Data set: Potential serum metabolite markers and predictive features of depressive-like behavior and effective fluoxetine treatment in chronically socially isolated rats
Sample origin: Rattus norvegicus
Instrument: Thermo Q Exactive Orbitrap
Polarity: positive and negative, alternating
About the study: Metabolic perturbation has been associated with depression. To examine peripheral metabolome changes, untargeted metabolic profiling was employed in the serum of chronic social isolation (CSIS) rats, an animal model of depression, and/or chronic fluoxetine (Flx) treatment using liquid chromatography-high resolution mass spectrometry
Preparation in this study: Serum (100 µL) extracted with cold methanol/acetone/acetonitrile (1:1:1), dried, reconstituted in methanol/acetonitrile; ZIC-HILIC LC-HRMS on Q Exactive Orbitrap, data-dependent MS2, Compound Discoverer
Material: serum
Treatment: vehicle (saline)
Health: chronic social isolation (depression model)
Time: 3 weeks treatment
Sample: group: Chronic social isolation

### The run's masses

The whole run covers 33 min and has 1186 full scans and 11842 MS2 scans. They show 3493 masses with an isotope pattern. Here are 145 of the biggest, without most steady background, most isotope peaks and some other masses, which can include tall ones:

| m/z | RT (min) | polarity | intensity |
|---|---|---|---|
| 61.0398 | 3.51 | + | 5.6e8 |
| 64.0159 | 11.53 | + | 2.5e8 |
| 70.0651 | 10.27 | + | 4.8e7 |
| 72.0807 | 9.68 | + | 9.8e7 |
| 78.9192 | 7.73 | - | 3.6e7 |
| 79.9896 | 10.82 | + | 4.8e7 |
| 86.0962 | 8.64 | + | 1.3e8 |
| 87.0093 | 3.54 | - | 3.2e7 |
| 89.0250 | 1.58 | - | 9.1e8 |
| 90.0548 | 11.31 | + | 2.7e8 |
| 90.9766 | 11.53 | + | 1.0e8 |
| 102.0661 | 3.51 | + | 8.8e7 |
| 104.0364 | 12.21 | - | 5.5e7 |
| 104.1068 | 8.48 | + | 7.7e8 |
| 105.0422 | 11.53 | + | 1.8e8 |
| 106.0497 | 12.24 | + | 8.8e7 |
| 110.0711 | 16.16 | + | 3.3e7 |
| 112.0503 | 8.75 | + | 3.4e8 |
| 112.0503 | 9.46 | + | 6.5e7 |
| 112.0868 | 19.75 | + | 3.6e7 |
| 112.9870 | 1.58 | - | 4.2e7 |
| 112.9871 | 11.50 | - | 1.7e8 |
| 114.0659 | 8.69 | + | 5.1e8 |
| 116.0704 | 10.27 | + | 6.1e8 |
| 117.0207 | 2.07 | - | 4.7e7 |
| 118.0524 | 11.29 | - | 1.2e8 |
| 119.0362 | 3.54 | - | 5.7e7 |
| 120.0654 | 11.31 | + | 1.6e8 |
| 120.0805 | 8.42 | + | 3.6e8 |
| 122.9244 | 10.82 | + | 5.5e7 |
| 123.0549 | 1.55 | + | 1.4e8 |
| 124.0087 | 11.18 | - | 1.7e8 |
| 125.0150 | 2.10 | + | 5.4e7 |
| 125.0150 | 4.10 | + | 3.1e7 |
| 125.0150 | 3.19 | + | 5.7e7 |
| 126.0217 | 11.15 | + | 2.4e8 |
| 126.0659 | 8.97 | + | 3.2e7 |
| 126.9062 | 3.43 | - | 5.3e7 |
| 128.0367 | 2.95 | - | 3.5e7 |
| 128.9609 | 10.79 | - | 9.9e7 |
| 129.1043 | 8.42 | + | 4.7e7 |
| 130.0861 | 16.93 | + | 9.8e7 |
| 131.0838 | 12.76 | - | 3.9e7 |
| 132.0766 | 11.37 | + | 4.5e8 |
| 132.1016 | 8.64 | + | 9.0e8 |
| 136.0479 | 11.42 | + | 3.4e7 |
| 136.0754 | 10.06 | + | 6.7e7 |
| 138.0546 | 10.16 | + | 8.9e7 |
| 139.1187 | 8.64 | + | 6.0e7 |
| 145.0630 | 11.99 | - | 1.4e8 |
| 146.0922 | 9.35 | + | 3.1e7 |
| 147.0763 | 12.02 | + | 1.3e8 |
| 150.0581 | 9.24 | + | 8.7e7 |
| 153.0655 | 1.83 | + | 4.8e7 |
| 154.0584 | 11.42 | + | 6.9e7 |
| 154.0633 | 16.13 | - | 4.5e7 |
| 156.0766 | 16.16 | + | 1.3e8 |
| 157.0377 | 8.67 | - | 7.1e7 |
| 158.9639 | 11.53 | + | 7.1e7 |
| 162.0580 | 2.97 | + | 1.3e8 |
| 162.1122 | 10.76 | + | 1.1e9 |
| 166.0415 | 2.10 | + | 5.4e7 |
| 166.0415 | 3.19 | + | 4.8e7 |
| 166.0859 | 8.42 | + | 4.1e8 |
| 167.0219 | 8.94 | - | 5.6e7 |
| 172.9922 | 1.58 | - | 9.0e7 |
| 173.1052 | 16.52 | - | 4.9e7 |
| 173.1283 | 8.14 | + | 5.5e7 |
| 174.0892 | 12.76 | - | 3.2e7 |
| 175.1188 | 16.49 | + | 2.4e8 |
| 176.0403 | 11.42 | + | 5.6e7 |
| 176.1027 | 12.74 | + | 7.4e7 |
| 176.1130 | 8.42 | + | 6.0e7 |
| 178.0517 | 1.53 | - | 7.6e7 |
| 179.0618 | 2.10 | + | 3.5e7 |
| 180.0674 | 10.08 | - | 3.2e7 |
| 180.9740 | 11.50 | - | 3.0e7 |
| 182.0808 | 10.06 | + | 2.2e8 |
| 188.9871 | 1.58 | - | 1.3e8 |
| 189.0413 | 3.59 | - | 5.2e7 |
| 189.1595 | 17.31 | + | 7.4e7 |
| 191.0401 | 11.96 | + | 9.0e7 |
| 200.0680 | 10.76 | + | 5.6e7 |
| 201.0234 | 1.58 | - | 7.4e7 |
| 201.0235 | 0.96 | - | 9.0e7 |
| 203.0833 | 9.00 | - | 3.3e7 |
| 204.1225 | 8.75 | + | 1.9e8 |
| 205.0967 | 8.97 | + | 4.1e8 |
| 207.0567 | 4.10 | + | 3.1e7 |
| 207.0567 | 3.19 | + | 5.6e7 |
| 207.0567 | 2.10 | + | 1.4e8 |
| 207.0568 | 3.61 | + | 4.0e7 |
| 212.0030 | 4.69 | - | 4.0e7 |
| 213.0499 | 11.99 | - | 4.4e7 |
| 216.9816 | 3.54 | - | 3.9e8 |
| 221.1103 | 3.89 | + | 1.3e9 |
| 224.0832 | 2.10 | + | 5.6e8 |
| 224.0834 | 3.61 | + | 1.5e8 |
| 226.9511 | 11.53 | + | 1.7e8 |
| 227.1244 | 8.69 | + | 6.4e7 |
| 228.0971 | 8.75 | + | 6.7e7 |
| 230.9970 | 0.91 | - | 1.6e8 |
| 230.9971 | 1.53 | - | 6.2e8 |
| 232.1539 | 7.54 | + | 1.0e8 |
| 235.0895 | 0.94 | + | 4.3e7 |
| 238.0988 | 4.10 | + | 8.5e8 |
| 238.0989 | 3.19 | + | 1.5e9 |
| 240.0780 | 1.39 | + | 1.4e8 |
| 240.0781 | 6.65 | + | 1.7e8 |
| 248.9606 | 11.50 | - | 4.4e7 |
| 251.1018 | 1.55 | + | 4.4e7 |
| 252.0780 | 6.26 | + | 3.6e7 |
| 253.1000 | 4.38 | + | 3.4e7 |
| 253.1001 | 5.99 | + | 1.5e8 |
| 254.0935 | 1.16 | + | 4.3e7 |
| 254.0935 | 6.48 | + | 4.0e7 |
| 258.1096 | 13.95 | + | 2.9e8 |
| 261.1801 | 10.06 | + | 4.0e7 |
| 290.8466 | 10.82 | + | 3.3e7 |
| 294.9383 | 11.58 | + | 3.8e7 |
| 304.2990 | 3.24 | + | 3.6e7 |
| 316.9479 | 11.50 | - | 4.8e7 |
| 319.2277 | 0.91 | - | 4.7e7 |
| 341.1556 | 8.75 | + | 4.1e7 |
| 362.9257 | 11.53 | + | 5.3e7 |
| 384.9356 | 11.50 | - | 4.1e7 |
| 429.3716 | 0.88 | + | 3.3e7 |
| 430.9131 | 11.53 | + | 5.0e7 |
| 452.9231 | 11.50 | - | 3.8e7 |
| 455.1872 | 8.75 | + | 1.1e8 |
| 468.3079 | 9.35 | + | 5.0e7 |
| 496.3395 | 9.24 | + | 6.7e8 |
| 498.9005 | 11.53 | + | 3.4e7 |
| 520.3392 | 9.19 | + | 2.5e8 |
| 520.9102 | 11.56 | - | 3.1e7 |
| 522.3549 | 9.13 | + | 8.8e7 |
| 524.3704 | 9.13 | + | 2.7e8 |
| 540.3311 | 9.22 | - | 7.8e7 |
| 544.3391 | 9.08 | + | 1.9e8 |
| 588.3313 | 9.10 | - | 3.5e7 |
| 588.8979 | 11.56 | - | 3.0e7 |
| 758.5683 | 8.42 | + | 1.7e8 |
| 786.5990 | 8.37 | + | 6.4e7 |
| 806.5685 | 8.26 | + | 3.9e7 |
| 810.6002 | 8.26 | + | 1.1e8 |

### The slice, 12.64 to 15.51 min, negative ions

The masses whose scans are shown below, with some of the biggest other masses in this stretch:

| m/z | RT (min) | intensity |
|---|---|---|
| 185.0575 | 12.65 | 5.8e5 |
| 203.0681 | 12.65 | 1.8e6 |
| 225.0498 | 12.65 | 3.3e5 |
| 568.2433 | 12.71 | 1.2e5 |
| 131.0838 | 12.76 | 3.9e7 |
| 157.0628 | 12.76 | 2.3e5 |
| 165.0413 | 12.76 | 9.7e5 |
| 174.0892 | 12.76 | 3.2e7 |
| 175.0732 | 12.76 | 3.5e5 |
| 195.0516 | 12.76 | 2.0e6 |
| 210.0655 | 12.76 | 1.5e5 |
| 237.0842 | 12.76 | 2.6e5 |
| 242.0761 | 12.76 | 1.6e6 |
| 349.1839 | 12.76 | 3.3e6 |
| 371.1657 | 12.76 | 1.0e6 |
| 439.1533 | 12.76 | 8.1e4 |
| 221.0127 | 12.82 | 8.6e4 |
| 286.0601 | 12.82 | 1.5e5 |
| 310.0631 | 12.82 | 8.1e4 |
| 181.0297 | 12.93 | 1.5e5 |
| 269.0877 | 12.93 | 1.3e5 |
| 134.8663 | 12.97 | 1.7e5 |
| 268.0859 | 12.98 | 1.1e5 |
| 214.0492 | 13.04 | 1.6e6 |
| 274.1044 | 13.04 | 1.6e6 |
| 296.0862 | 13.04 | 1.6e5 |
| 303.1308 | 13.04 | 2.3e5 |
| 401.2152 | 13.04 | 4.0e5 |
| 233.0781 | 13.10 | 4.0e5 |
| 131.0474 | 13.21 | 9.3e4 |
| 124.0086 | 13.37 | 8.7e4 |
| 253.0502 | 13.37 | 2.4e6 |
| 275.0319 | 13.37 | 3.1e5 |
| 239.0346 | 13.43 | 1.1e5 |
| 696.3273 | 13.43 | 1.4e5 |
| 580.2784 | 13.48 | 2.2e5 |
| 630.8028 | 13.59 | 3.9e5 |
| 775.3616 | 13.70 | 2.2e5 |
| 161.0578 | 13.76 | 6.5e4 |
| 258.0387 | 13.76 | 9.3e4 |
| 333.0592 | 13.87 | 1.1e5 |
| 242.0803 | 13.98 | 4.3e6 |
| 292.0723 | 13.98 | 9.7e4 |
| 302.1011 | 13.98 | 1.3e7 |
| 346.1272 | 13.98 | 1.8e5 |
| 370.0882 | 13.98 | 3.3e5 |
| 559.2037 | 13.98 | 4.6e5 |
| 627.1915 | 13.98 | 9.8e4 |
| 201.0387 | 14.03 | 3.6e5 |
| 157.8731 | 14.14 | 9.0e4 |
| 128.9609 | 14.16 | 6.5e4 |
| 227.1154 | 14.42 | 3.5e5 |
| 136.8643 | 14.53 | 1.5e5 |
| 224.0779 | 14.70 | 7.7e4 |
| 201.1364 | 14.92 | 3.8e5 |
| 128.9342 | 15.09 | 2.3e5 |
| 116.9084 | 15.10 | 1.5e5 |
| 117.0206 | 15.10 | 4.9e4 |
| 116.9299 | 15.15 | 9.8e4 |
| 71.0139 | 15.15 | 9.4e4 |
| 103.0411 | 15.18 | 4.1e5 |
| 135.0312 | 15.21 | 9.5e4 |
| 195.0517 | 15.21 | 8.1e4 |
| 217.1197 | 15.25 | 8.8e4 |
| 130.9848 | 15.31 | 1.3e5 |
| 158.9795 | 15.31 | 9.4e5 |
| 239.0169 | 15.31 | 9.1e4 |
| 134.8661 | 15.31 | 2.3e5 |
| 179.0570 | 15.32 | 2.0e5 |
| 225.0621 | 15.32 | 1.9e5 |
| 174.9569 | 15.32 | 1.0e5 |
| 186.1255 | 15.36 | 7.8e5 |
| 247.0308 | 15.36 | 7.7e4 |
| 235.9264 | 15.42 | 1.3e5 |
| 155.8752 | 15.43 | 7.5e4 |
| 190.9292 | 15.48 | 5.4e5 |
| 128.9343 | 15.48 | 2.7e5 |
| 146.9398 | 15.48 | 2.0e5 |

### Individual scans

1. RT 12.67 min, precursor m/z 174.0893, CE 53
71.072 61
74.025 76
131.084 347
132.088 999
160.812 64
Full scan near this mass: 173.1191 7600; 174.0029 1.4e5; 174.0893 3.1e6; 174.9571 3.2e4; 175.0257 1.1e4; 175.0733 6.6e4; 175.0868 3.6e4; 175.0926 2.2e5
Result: Precursor loses HNCO to 131.084.

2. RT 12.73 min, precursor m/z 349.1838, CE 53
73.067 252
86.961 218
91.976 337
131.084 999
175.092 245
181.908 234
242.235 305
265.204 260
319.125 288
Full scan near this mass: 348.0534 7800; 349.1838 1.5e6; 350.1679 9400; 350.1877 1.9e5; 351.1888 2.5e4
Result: Ion formula probably C12H25N6O6-. A better scan would help confirm this.

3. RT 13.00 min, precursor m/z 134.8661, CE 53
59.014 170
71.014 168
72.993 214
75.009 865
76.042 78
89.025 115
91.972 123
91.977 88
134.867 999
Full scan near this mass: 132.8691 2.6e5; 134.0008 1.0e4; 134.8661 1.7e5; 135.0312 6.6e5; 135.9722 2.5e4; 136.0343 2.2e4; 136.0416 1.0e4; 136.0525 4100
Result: Not annotated. The spectrum may be mixed.

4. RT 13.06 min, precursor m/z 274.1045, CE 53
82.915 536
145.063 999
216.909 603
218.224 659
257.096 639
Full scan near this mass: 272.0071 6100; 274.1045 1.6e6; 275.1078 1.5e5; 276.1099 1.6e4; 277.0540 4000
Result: Ion formula probably C10H16N3O6-. A better scan would help confirm this. Some main peaks are unassigned, so the spectrum may be mixed.

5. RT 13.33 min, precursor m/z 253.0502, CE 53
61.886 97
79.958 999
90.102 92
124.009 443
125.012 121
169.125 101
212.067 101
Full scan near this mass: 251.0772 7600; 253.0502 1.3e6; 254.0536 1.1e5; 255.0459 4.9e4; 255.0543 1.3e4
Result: Tentatively Glutaurine, NC(CCC(=O)NCCS(=O)(=O)O)C(=O)O (C7H14N2O6S, [M-H]-). (p = 0.69).
Assigned peaks:
124.009 C2H6NO3S-
Chance of each structure for C7H14N2O6S [M-H]-:
Glutaurine, NC(CCC(=O)NCCS(=O)(=O)O)C(=O)O (69%)
none of these (31%)

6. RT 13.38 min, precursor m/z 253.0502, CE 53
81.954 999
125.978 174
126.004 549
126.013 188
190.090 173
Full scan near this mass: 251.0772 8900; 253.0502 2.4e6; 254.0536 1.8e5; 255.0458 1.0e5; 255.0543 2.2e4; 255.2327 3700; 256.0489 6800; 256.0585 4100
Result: Ion formula probably C7H13N2O6S-. A better scan would help confirm this. Some main peaks are unassigned, so the spectrum may be mixed.

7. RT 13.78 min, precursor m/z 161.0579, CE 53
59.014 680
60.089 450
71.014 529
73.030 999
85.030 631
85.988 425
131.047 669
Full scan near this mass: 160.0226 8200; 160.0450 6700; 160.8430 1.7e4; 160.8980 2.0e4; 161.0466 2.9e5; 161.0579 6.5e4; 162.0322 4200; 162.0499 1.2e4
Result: Ion formula probably C5H9N2O4-. (p = 0.72) The spectrum may be mixed.
Assigned peaks:
59.014 C2H3O2-
71.014 C3H3O2- (loss of C2H6N2O2)
73.030 C3H5O2- (loss of C2H4N2O2)
85.030 C4H5O2- (loss of CH4N2O2)
85.988 C2NO3- (loss of C3H9NO)
131.047 C4H7N2O3- (loss of CH2O)

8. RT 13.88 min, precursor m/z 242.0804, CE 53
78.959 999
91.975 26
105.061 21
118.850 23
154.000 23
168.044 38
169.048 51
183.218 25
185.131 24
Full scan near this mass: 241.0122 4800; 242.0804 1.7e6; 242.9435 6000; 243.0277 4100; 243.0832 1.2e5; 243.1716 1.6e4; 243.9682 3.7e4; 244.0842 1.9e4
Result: Likely formula C7H18NO6P ([M-H]-, ion C7H17NO6P-). (p = 0.82).
Assigned peaks:
78.959 O3P-

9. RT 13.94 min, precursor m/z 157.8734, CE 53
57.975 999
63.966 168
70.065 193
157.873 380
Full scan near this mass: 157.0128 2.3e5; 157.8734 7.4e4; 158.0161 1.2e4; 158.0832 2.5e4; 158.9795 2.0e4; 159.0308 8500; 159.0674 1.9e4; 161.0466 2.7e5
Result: Likely inorganic or metal-containing ion. A better scan would help confirm this. (p = 0.78)

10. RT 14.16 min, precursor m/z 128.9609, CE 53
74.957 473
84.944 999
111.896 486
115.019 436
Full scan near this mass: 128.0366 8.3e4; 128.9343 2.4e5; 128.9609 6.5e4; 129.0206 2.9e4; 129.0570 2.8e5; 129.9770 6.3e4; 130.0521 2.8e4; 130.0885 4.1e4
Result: Likely inorganic or metal-containing ion. (p = 0.65) The spectrum may be mixed.

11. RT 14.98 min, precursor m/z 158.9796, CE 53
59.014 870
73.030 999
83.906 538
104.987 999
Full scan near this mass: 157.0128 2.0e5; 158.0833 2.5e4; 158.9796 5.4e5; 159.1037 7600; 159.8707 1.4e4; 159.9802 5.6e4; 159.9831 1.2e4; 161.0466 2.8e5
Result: Likely inorganic or metal-containing ion. A better scan would help confirm this. (p = 0.78)

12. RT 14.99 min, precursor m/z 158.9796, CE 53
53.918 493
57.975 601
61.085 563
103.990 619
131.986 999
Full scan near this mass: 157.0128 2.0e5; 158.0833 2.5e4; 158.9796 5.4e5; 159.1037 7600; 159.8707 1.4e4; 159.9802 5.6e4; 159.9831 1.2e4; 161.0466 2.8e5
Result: Likely inorganic or metal-containing ion. (p = 0.65)

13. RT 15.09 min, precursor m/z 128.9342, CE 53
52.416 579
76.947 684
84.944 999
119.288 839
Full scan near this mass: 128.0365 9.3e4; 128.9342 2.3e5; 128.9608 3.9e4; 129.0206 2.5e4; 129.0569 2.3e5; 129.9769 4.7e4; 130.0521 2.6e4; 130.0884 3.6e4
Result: Likely inorganic or metal-containing ion. A better scan would help confirm this. (p = 0.78) The spectrum may be mixed.

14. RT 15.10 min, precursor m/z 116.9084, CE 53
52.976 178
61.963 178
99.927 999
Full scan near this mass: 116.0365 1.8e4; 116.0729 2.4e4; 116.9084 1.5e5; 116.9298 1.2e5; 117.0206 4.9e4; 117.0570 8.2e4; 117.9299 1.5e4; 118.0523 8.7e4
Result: Likely inorganic or metal-containing ion. A better scan would help confirm this. (p = 0.78) The spectrum may be mixed.

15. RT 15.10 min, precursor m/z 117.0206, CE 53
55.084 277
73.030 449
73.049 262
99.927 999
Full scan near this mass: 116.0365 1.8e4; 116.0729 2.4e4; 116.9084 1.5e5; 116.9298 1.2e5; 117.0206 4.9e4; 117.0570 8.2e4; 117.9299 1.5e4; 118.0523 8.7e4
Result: Ion formula probably C5HN4-. Another ion of the same compound would help confirm this. The spectrum may be mixed.

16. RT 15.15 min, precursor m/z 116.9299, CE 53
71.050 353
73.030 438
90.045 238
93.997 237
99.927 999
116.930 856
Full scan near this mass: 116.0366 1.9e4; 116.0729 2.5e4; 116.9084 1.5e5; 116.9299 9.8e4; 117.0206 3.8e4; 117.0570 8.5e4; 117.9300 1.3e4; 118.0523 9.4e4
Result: Unknown. The spectrum may be mixed.

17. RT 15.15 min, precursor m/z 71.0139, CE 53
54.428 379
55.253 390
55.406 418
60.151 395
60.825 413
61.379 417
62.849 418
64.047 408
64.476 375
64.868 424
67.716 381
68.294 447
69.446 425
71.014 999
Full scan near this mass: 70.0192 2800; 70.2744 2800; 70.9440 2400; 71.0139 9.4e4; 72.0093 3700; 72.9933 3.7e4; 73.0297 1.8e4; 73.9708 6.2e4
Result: Ion formula probably C3H3O2-. Another ion of the same compound would help confirm this. Some main peaks are unassigned, so the spectrum may be mixed.

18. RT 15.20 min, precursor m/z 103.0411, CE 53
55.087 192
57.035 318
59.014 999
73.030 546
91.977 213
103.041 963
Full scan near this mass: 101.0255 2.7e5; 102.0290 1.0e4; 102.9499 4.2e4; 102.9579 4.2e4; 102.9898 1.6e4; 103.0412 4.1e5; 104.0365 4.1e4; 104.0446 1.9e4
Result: Precursor loses CH2O to 73.030.

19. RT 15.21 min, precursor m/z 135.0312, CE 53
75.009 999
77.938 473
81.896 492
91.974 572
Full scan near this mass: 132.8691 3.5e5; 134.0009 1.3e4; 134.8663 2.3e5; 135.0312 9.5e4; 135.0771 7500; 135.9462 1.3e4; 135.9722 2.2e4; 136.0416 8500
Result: Ion formula probably C5H3N4O-. The spectrum may be mixed.

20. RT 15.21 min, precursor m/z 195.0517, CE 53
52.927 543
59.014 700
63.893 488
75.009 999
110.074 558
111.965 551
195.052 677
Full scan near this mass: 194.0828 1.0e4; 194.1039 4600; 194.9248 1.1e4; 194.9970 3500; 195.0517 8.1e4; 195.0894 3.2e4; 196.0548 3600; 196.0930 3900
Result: Ion formula probably C7H7N4O3-. A better scan would help confirm this.

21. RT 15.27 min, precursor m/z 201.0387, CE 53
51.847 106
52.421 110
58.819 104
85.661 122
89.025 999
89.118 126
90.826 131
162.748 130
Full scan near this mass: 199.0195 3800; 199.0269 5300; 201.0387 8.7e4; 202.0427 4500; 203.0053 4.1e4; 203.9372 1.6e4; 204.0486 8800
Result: Ion formula probably C7H6N4NaO2-. Another ion of the same compound would help confirm this. (p = 0.73)

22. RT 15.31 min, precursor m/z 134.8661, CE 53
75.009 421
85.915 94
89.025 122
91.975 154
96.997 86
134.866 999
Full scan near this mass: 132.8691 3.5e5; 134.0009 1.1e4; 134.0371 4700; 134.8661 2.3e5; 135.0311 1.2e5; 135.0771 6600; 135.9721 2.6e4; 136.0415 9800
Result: No annotation.

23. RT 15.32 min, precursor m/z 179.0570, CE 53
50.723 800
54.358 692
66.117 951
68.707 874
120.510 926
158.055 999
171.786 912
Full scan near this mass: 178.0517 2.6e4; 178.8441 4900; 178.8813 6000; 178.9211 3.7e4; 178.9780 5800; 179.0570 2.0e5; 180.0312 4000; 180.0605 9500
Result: Ion formula probably C7H7N4O2-. A better scan would help confirm this. Some main peaks are unassigned, so the spectrum may be mixed.

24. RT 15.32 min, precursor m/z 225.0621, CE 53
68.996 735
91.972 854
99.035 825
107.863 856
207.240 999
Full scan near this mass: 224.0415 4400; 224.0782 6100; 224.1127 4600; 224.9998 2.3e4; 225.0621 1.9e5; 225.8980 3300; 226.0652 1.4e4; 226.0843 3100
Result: Ion formula probably C8H9N4O4-. Another ion of the same compound would help confirm this. Some main peaks are unassigned, so the spectrum may be mixed.

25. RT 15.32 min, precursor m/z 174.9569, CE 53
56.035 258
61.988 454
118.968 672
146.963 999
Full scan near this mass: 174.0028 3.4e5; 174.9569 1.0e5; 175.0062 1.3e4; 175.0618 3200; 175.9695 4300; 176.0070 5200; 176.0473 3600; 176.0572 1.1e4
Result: Likely inorganic or metal-containing ion. (p = 0.80)

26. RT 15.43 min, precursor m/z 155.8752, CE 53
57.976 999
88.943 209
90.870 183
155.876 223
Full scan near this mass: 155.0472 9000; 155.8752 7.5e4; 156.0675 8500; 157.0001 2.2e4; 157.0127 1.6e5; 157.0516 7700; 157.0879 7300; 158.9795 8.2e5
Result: Likely inorganic or metal-containing ion. A better scan would help confirm this. (p = 0.78)

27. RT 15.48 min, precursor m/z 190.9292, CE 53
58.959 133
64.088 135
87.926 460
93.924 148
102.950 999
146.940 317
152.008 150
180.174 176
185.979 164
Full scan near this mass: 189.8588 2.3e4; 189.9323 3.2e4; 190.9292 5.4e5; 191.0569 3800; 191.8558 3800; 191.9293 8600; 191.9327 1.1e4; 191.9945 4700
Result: Likely inorganic or metal-containing ion. (p = 0.80)

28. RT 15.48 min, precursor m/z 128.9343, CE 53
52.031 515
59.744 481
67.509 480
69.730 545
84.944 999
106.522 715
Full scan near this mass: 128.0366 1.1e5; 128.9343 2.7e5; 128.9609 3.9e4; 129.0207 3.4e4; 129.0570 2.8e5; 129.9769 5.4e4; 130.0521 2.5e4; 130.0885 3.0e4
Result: Likely inorganic or metal-containing ion. A better scan would help confirm this. (p = 0.78) The spectrum may be mixed.

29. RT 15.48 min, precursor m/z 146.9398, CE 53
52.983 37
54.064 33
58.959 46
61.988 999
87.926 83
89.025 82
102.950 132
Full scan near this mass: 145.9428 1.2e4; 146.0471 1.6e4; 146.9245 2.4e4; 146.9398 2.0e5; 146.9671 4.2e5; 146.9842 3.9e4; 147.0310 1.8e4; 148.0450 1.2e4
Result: No annotation. The spectrum may be mixed.

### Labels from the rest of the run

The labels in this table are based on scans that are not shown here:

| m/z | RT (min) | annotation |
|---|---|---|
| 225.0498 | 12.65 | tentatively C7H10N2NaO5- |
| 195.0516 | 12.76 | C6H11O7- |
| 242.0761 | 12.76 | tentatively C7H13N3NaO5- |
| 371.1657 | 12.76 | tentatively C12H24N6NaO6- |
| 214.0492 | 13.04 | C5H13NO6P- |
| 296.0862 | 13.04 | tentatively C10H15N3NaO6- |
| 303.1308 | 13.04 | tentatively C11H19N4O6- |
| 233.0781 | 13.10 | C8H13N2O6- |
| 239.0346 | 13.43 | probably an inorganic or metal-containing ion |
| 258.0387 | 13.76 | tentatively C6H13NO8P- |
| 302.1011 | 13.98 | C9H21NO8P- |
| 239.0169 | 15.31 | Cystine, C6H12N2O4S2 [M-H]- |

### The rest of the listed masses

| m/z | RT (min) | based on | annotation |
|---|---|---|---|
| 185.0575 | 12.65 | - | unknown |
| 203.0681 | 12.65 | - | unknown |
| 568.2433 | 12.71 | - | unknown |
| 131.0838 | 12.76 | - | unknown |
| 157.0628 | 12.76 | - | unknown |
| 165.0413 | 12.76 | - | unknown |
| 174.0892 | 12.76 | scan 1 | unknown |
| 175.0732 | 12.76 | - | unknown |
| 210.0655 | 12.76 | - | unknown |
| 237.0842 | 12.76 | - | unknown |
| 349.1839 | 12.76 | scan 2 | tentatively C12H25N6O6- |
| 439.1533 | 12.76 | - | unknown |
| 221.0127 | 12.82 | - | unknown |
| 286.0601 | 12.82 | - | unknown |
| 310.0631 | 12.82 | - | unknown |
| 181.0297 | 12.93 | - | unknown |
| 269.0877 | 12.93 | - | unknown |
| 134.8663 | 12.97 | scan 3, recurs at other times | unknown (perhaps background, or a peak's tail) |
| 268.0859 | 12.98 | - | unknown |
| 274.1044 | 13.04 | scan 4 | tentatively C10H16N3O6- (the spectrum may be mixed) |
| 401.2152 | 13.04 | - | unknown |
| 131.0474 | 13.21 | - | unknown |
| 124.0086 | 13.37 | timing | probably an in-source fragment of the molecule that gives 253.0502 (tentatively Glutaurine) |
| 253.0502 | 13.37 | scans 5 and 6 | tentatively Glutaurine, C7H14N2O6S [M-H]- |
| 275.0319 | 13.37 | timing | probably [M+Na-2H]- of the molecule that gives 253.0502 (tentatively Glutaurine) |
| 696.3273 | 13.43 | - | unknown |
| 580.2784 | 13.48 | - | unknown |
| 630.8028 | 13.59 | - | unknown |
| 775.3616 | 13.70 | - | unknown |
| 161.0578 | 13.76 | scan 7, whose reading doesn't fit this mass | unknown |
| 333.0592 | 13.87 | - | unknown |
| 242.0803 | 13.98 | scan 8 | probably C7H18NO6P [M-H]- |
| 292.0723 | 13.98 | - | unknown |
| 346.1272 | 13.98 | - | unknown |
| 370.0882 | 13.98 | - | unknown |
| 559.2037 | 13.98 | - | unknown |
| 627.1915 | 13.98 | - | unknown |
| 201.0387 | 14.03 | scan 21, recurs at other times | tentatively C7H6N4NaO2- (perhaps background, or a peak's tail) |
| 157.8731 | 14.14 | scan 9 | probably an inorganic or metal-containing ion |
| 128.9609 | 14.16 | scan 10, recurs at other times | probably an inorganic or metal-containing ion (perhaps background, or a peak's tail) |
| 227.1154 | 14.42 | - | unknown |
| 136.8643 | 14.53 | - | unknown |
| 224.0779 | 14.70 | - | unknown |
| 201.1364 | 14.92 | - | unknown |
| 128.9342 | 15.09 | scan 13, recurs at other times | probably an inorganic or metal-containing ion (perhaps background, or a peak's tail) |
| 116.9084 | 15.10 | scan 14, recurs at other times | probably an inorganic or metal-containing ion (perhaps background, or a peak's tail) |
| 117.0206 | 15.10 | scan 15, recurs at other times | tentatively C5HN4- (the spectrum may be mixed) (perhaps background, or a peak's tail) |
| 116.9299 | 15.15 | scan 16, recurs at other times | unknown (perhaps background, or a peak's tail) |
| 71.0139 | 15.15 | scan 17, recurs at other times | tentatively C3H3O2- (the spectrum may be mixed) (perhaps background, or a peak's tail) |
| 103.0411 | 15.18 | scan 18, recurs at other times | unknown (perhaps background, or a peak's tail) |
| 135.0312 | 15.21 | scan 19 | tentatively C5H3N4O- (the spectrum may be mixed) |
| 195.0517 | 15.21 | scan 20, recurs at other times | tentatively C7H7N4O3- (perhaps background, or a peak's tail) |
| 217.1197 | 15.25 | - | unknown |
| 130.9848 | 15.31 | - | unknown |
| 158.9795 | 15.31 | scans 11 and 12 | probably an inorganic or metal-containing ion |
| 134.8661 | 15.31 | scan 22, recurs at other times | unknown (perhaps background, or a peak's tail) |
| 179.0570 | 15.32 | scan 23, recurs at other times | tentatively C7H7N4O2- (the spectrum may be mixed) (perhaps background, or a peak's tail) |
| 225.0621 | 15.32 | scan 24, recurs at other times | tentatively C8H9N4O4- (the spectrum may be mixed) (perhaps background, or a peak's tail) |
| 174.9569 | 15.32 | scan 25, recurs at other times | probably an inorganic or metal-containing ion (perhaps background, or a peak's tail) |
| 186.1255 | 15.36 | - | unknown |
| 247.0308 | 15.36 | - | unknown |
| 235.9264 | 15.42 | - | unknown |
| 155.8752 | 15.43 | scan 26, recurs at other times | probably an inorganic or metal-containing ion (perhaps background, or a peak's tail) |
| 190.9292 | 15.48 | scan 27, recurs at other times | probably an inorganic or metal-containing ion (perhaps background, or a peak's tail) |
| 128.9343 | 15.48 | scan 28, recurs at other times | probably an inorganic or metal-containing ion (perhaps background, or a peak's tail) |
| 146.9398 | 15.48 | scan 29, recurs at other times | unknown (perhaps background, or a peak's tail) |

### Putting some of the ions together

- At 13.37 min, 3 masses probably come from one molecule, tentatively Glutaurine (C7H14N2O6S): 253.0502 [M-H]-, 275.0319 [M+Na-2H]- and 124.0086 fragment.